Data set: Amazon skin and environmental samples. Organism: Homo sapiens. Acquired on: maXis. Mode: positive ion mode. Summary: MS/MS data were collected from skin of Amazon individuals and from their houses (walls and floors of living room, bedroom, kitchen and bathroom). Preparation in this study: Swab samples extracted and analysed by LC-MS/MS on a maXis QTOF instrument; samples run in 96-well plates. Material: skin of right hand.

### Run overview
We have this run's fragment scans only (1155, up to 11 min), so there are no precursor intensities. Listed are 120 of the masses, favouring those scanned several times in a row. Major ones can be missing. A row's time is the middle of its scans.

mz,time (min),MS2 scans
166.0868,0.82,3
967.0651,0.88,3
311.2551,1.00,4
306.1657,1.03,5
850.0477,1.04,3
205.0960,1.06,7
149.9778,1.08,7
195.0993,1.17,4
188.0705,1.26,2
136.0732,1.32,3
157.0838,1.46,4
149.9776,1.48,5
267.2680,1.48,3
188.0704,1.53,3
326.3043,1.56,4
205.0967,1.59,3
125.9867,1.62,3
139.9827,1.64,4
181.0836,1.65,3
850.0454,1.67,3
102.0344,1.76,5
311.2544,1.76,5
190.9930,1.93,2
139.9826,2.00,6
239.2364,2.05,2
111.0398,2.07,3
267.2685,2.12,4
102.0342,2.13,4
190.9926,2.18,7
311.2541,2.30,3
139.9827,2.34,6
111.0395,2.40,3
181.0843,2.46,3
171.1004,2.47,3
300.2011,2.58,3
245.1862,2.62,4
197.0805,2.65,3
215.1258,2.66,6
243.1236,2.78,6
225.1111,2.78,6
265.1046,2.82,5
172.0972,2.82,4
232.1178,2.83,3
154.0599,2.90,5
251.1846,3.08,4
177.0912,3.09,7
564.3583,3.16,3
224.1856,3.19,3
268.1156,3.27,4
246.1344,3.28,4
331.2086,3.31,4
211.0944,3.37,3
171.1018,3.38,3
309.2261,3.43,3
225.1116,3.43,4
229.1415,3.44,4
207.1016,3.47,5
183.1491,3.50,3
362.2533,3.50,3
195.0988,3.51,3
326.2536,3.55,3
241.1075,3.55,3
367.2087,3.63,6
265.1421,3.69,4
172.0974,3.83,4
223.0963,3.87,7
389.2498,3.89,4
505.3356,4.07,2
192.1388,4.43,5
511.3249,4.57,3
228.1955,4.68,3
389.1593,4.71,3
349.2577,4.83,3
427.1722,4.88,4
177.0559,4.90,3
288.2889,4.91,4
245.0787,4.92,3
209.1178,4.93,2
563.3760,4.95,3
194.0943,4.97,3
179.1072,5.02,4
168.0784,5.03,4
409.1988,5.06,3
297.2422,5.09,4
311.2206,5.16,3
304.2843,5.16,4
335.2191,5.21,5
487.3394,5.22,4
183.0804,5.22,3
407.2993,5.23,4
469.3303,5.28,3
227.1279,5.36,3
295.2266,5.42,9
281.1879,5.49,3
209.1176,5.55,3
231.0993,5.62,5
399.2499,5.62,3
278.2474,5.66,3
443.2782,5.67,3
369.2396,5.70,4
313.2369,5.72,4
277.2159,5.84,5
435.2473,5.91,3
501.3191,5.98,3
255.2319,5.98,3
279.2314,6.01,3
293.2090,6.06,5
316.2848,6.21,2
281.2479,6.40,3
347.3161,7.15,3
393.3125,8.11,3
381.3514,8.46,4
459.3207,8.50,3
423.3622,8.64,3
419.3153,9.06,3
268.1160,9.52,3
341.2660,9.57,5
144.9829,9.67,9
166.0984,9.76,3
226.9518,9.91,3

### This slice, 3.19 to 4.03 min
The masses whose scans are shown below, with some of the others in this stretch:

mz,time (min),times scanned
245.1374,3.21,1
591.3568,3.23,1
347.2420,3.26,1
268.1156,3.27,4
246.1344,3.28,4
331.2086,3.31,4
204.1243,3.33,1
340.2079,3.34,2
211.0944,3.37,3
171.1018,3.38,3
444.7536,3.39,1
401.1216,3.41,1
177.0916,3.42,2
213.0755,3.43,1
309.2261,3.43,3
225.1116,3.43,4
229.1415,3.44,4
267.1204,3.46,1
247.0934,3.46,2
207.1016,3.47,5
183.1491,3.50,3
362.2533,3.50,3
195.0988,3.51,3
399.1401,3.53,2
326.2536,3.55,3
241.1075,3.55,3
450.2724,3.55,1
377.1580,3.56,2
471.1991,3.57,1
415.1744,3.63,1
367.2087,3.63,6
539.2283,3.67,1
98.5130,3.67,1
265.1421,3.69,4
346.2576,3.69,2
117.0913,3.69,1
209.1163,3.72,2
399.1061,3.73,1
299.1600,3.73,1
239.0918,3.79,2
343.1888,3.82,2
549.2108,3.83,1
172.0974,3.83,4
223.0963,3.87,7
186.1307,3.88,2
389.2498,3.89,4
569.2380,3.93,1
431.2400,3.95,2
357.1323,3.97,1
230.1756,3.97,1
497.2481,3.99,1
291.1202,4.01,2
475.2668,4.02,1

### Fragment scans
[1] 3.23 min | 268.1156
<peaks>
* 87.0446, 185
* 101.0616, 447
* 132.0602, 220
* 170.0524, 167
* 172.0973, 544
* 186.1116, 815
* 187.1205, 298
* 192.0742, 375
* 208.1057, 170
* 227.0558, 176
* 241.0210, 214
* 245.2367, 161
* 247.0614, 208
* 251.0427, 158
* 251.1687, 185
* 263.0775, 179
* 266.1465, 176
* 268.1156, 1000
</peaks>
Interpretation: Best ion formula, uncertain: C11H19NNaO5+. Another ion of the same compound would help confirm this.

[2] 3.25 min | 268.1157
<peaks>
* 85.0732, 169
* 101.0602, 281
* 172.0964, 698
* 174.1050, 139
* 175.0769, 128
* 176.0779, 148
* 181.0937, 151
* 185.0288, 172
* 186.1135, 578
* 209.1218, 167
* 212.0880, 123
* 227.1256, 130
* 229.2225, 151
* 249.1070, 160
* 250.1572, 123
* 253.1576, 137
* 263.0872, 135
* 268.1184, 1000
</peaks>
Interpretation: Fragments with one fitting formula: 101.0602 C5H9O2+. No formula scored well. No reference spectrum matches.

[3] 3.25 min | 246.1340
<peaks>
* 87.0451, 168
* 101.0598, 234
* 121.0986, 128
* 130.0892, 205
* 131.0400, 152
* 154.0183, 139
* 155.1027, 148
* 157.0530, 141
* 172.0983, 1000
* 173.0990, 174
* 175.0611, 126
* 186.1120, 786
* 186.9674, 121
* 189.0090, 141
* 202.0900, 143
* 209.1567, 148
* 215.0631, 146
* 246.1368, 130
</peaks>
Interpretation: Ion C11H20NO5+, likely [M+H]+ of C11H19NO5; structure open.

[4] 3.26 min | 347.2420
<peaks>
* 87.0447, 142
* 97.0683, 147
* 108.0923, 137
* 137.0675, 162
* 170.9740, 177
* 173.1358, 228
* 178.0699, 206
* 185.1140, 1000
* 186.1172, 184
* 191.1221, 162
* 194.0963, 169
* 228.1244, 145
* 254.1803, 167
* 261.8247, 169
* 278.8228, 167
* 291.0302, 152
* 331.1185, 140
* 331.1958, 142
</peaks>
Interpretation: Fragments with one fitting formula: 87.0447 C4H7O2+. No formula scored well. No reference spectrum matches.

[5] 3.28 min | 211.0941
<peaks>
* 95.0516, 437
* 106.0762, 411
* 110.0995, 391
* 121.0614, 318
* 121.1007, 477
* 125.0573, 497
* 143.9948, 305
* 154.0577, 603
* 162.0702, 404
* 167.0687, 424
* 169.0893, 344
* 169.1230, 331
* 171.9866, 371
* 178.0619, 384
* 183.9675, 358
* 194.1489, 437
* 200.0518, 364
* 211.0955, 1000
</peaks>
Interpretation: Best ion formula, uncertain: C9H16NaO4+. This scan alone may not settle the call. Much of the strong signal is not assigned to this ion.

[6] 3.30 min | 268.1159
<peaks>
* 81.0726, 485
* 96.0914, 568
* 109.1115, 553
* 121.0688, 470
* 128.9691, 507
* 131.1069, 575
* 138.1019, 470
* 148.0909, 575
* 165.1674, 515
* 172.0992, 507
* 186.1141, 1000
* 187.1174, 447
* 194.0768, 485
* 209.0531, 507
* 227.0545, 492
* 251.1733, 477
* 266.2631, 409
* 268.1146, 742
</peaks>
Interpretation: Comes out with scan 3, and together they fit one molecule, C11H19NO5, as [M+H]+ there and [M+Na]+ here. That would make the ion C11H19NNaO5+.

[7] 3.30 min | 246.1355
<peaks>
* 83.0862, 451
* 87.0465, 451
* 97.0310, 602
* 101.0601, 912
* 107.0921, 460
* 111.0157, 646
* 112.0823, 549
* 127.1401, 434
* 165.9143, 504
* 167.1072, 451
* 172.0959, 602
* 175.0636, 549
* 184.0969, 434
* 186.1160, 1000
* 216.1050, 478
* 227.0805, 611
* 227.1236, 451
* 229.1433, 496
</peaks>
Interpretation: Best ion formula, uncertain: C11H20NO5+. This scan alone may not settle the call. Much of the strong signal is not assigned to this ion.

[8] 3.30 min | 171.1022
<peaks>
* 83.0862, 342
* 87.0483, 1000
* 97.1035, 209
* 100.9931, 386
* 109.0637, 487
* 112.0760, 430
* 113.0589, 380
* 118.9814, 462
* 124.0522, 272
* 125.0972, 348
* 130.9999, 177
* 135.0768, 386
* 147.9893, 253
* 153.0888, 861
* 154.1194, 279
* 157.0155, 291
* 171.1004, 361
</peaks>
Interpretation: Best ion formula, uncertain: C9H15O3+.

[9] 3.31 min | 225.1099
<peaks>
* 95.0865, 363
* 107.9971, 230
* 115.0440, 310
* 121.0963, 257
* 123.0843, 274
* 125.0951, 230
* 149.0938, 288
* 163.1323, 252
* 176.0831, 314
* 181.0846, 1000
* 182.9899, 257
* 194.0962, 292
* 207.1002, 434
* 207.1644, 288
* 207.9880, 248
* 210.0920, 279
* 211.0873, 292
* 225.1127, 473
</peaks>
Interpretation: Best ion formula, uncertain: C10H18NaO4+.

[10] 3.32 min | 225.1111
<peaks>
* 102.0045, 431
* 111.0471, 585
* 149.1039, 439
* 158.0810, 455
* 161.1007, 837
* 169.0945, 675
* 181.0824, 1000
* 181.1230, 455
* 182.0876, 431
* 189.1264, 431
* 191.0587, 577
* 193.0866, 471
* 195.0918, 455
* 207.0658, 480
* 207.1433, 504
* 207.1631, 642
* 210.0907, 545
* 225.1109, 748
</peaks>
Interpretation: Best ion formula, uncertain: C12H17O4+. This scan alone may not settle the call. Much of the strong signal is not assigned to this ion.

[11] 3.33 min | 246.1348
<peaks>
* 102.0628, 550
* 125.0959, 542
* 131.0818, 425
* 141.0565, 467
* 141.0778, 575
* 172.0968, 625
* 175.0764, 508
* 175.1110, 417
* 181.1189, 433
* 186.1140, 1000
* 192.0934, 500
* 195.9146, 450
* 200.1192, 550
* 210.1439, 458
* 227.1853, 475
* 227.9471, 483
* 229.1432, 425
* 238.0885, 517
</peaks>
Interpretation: Best ion formula, uncertain: C11H20NO5+. This scan alone may not settle the call. Much of the strong signal is not assigned to this ion.

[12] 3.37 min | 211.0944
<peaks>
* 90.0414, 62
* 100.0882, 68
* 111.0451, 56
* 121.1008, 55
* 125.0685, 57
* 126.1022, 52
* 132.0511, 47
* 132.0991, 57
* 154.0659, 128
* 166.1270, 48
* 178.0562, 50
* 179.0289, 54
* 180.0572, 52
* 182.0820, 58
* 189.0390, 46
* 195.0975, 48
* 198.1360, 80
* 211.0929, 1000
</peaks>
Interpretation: Best ion formula, uncertain: C9H16NaO4+. This scan alone may not settle the call.

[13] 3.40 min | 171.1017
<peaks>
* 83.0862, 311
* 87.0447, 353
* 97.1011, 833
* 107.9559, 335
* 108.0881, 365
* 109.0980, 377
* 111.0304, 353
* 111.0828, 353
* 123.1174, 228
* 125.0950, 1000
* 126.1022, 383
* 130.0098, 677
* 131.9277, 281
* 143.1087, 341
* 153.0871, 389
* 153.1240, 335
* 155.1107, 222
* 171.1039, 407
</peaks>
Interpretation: Ion C9H15O3+, likely [M+H]+ of C9H14O3; structure open.

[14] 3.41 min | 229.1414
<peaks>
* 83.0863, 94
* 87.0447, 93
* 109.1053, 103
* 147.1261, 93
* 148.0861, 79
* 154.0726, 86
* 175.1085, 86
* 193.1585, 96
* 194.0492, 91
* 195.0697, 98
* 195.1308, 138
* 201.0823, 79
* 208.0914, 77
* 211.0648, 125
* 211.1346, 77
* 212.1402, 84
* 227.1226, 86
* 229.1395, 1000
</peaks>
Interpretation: Mass differences fit 3 H2O to 175.1085. No formula scored well. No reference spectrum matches.

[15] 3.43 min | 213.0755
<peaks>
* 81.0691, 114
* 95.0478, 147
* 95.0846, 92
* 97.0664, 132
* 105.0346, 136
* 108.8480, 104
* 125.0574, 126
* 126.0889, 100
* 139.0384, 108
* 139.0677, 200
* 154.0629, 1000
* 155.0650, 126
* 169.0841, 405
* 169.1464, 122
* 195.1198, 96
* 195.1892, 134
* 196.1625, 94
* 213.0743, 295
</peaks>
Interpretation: [M+H]+ of C10H12O5; best candidate, uncertain: 3,4,5-Trimethoxybenzoic acid, COc1cc(C(=O)O)cc(OC)c1OC.

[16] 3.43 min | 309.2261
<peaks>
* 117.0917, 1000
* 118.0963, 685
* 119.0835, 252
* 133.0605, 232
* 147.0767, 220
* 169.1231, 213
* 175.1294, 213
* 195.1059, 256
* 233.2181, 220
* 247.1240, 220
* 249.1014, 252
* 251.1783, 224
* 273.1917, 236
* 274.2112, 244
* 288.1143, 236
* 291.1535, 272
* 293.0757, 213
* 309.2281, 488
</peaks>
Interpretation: Fragments with one fitting formula: 117.0917 C6H13O2+. No formula scored well. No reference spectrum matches.

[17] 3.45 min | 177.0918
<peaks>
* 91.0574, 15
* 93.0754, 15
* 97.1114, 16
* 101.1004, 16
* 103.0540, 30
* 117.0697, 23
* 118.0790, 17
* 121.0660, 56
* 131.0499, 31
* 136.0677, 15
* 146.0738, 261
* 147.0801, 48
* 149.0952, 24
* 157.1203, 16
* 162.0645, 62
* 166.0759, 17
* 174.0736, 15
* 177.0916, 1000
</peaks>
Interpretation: Ion formula C11H13O2+; adduct and structure open. This scan alone may not settle the call.

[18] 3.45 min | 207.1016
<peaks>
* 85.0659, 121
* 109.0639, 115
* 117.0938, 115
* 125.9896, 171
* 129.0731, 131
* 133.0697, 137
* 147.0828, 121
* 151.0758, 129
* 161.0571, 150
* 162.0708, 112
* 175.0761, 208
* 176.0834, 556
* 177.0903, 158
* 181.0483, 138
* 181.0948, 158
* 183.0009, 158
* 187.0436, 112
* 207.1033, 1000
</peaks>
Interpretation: Mass differences fit CH2O to 177.0903, CH4O to 175.0761. No formula scored well. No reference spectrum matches.

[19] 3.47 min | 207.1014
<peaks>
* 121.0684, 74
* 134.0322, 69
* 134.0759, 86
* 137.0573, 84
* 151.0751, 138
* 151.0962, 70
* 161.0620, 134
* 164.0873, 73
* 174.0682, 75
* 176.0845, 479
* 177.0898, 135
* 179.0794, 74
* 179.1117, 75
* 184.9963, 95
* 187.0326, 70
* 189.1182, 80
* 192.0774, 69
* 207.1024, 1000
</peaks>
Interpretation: Ion formula C12H15O3+; adduct and structure open.

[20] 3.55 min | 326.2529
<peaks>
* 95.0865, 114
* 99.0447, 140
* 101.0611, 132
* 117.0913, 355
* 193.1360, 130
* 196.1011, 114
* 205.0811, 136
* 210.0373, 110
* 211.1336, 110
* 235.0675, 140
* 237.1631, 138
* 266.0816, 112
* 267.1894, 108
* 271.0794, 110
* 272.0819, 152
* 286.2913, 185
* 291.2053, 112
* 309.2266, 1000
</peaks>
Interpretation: Mass differences fit NH3 to 309.2266. Fragments with one fitting formula: 117.0913 C6H13O2+, 99.0447 C5H7O2+, 95.0865 C7H11+. No formula scored well. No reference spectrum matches.

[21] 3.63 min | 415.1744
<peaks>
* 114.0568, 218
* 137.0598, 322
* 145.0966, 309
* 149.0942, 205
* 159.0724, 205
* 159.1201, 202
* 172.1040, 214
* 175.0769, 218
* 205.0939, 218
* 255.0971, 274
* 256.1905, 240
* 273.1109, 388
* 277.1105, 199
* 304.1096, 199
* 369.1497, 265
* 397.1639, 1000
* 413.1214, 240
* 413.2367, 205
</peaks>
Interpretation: Mass differences fit H2O to 397.1639. Fragments with one fitting formula: 145.0966 C6H13N2O2+. No formula scored well. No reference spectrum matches.

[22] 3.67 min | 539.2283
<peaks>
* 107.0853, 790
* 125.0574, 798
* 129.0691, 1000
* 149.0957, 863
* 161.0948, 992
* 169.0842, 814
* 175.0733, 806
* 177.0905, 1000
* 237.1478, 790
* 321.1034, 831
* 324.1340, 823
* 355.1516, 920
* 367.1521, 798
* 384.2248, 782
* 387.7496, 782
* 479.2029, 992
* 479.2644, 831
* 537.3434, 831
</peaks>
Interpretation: Best ion formula, uncertain: C30H35O9+.

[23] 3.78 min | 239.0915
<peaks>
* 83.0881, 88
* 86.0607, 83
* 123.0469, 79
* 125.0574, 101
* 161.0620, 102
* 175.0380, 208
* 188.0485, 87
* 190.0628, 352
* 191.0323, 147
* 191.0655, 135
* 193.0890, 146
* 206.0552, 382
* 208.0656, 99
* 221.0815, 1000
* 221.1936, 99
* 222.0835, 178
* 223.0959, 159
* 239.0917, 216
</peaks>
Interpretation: Ion C12H15O5+, likely [M+H]+ of C12H14O5; structure open.
Peak formulas, by exact mass: 239.0917 C12H15O5+ (precursor) | 221.0815 C12H13O4+ | 190.0628 C11H10O3+• | 175.0380 C10H7O3+
Possible structures for C12H14O5 [M+H]+ (probability): 3,4,5-Trimethoxycinnamic acid, COc1cc(C=CC(=O)O)cc(OC)c1OC (0.16) | COc1cc2c(c(OC)c1C(=O)O)OC(C)C2 (0.05) | COc1cc2c(c(O)c1OC)C(=O)OC(C)C2 (0.04) | other (0.75)

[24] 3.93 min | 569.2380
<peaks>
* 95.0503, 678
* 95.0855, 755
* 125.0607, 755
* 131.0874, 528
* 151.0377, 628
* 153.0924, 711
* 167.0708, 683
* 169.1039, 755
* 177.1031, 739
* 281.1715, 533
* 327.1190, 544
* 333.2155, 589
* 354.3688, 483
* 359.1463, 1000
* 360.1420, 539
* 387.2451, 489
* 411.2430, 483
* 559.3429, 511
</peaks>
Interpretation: Best ion formula, uncertain: C29H38NaO10+. This scan alone may not settle the call.

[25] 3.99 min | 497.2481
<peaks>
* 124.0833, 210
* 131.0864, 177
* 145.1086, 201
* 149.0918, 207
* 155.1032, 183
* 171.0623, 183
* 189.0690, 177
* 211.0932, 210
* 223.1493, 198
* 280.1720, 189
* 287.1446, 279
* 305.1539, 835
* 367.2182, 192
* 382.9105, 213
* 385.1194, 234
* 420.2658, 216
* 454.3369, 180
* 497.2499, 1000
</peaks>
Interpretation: Fragments with one fitting formula: 149.0918 C5H13N2O3+, 131.0864 C10H11+. No formula scored well. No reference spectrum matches.

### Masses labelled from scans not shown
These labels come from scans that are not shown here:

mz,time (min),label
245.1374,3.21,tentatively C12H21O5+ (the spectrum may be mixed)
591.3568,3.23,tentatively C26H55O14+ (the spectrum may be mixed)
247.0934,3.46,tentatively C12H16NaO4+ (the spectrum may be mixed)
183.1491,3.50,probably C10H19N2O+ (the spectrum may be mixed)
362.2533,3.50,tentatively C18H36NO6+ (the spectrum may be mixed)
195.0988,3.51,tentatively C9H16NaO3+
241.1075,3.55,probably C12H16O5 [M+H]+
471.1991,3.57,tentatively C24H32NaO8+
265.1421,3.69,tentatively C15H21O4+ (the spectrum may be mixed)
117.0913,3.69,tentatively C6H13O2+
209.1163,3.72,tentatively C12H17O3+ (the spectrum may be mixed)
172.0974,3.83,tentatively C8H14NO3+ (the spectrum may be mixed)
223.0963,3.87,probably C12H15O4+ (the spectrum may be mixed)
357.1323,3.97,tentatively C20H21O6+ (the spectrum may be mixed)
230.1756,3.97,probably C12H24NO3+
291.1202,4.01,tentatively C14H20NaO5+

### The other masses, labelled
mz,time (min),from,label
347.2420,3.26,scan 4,unknown
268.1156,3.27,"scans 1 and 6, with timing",probably [M+Na]+ of the molecule that gives 246.1344 (C11H19NO5)
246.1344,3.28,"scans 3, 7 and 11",probably C11H19NO5 [M+H]+
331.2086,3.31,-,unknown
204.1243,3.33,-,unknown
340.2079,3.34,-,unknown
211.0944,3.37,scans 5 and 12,tentatively C9H16NaO4+ (the spectrum may be mixed)
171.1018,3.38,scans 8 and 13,probably C9H14O3 [M+H]+
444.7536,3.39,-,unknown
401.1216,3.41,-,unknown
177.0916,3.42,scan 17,probably C11H13O2+
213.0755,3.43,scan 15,"tentatively 3,4,5-Trimethoxybenzoic acid, C10H12O5 [M+H]+"
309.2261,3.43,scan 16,unknown
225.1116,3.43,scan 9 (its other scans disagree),tentatively C10H18NaO4+
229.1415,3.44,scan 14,unknown
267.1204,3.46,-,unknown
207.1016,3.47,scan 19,probably C12H15O3+
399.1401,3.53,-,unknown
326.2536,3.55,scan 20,unknown
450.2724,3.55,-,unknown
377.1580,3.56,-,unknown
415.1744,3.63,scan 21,unknown
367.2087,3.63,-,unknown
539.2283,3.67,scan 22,tentatively C30H35O9+
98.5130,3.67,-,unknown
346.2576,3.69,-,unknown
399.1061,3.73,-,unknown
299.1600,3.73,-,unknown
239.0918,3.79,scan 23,probably C12H14O5 [M+H]+
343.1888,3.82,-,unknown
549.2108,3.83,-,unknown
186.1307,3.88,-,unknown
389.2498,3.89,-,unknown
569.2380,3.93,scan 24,tentatively C29H38NaO10+
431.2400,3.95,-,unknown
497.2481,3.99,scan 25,unknown
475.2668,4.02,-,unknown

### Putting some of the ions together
- At 3.28 min, 2 masses probably come from one molecule, C11H19NO5: 246.1344 [M+H]+ and 268.1156 [M+Na]+.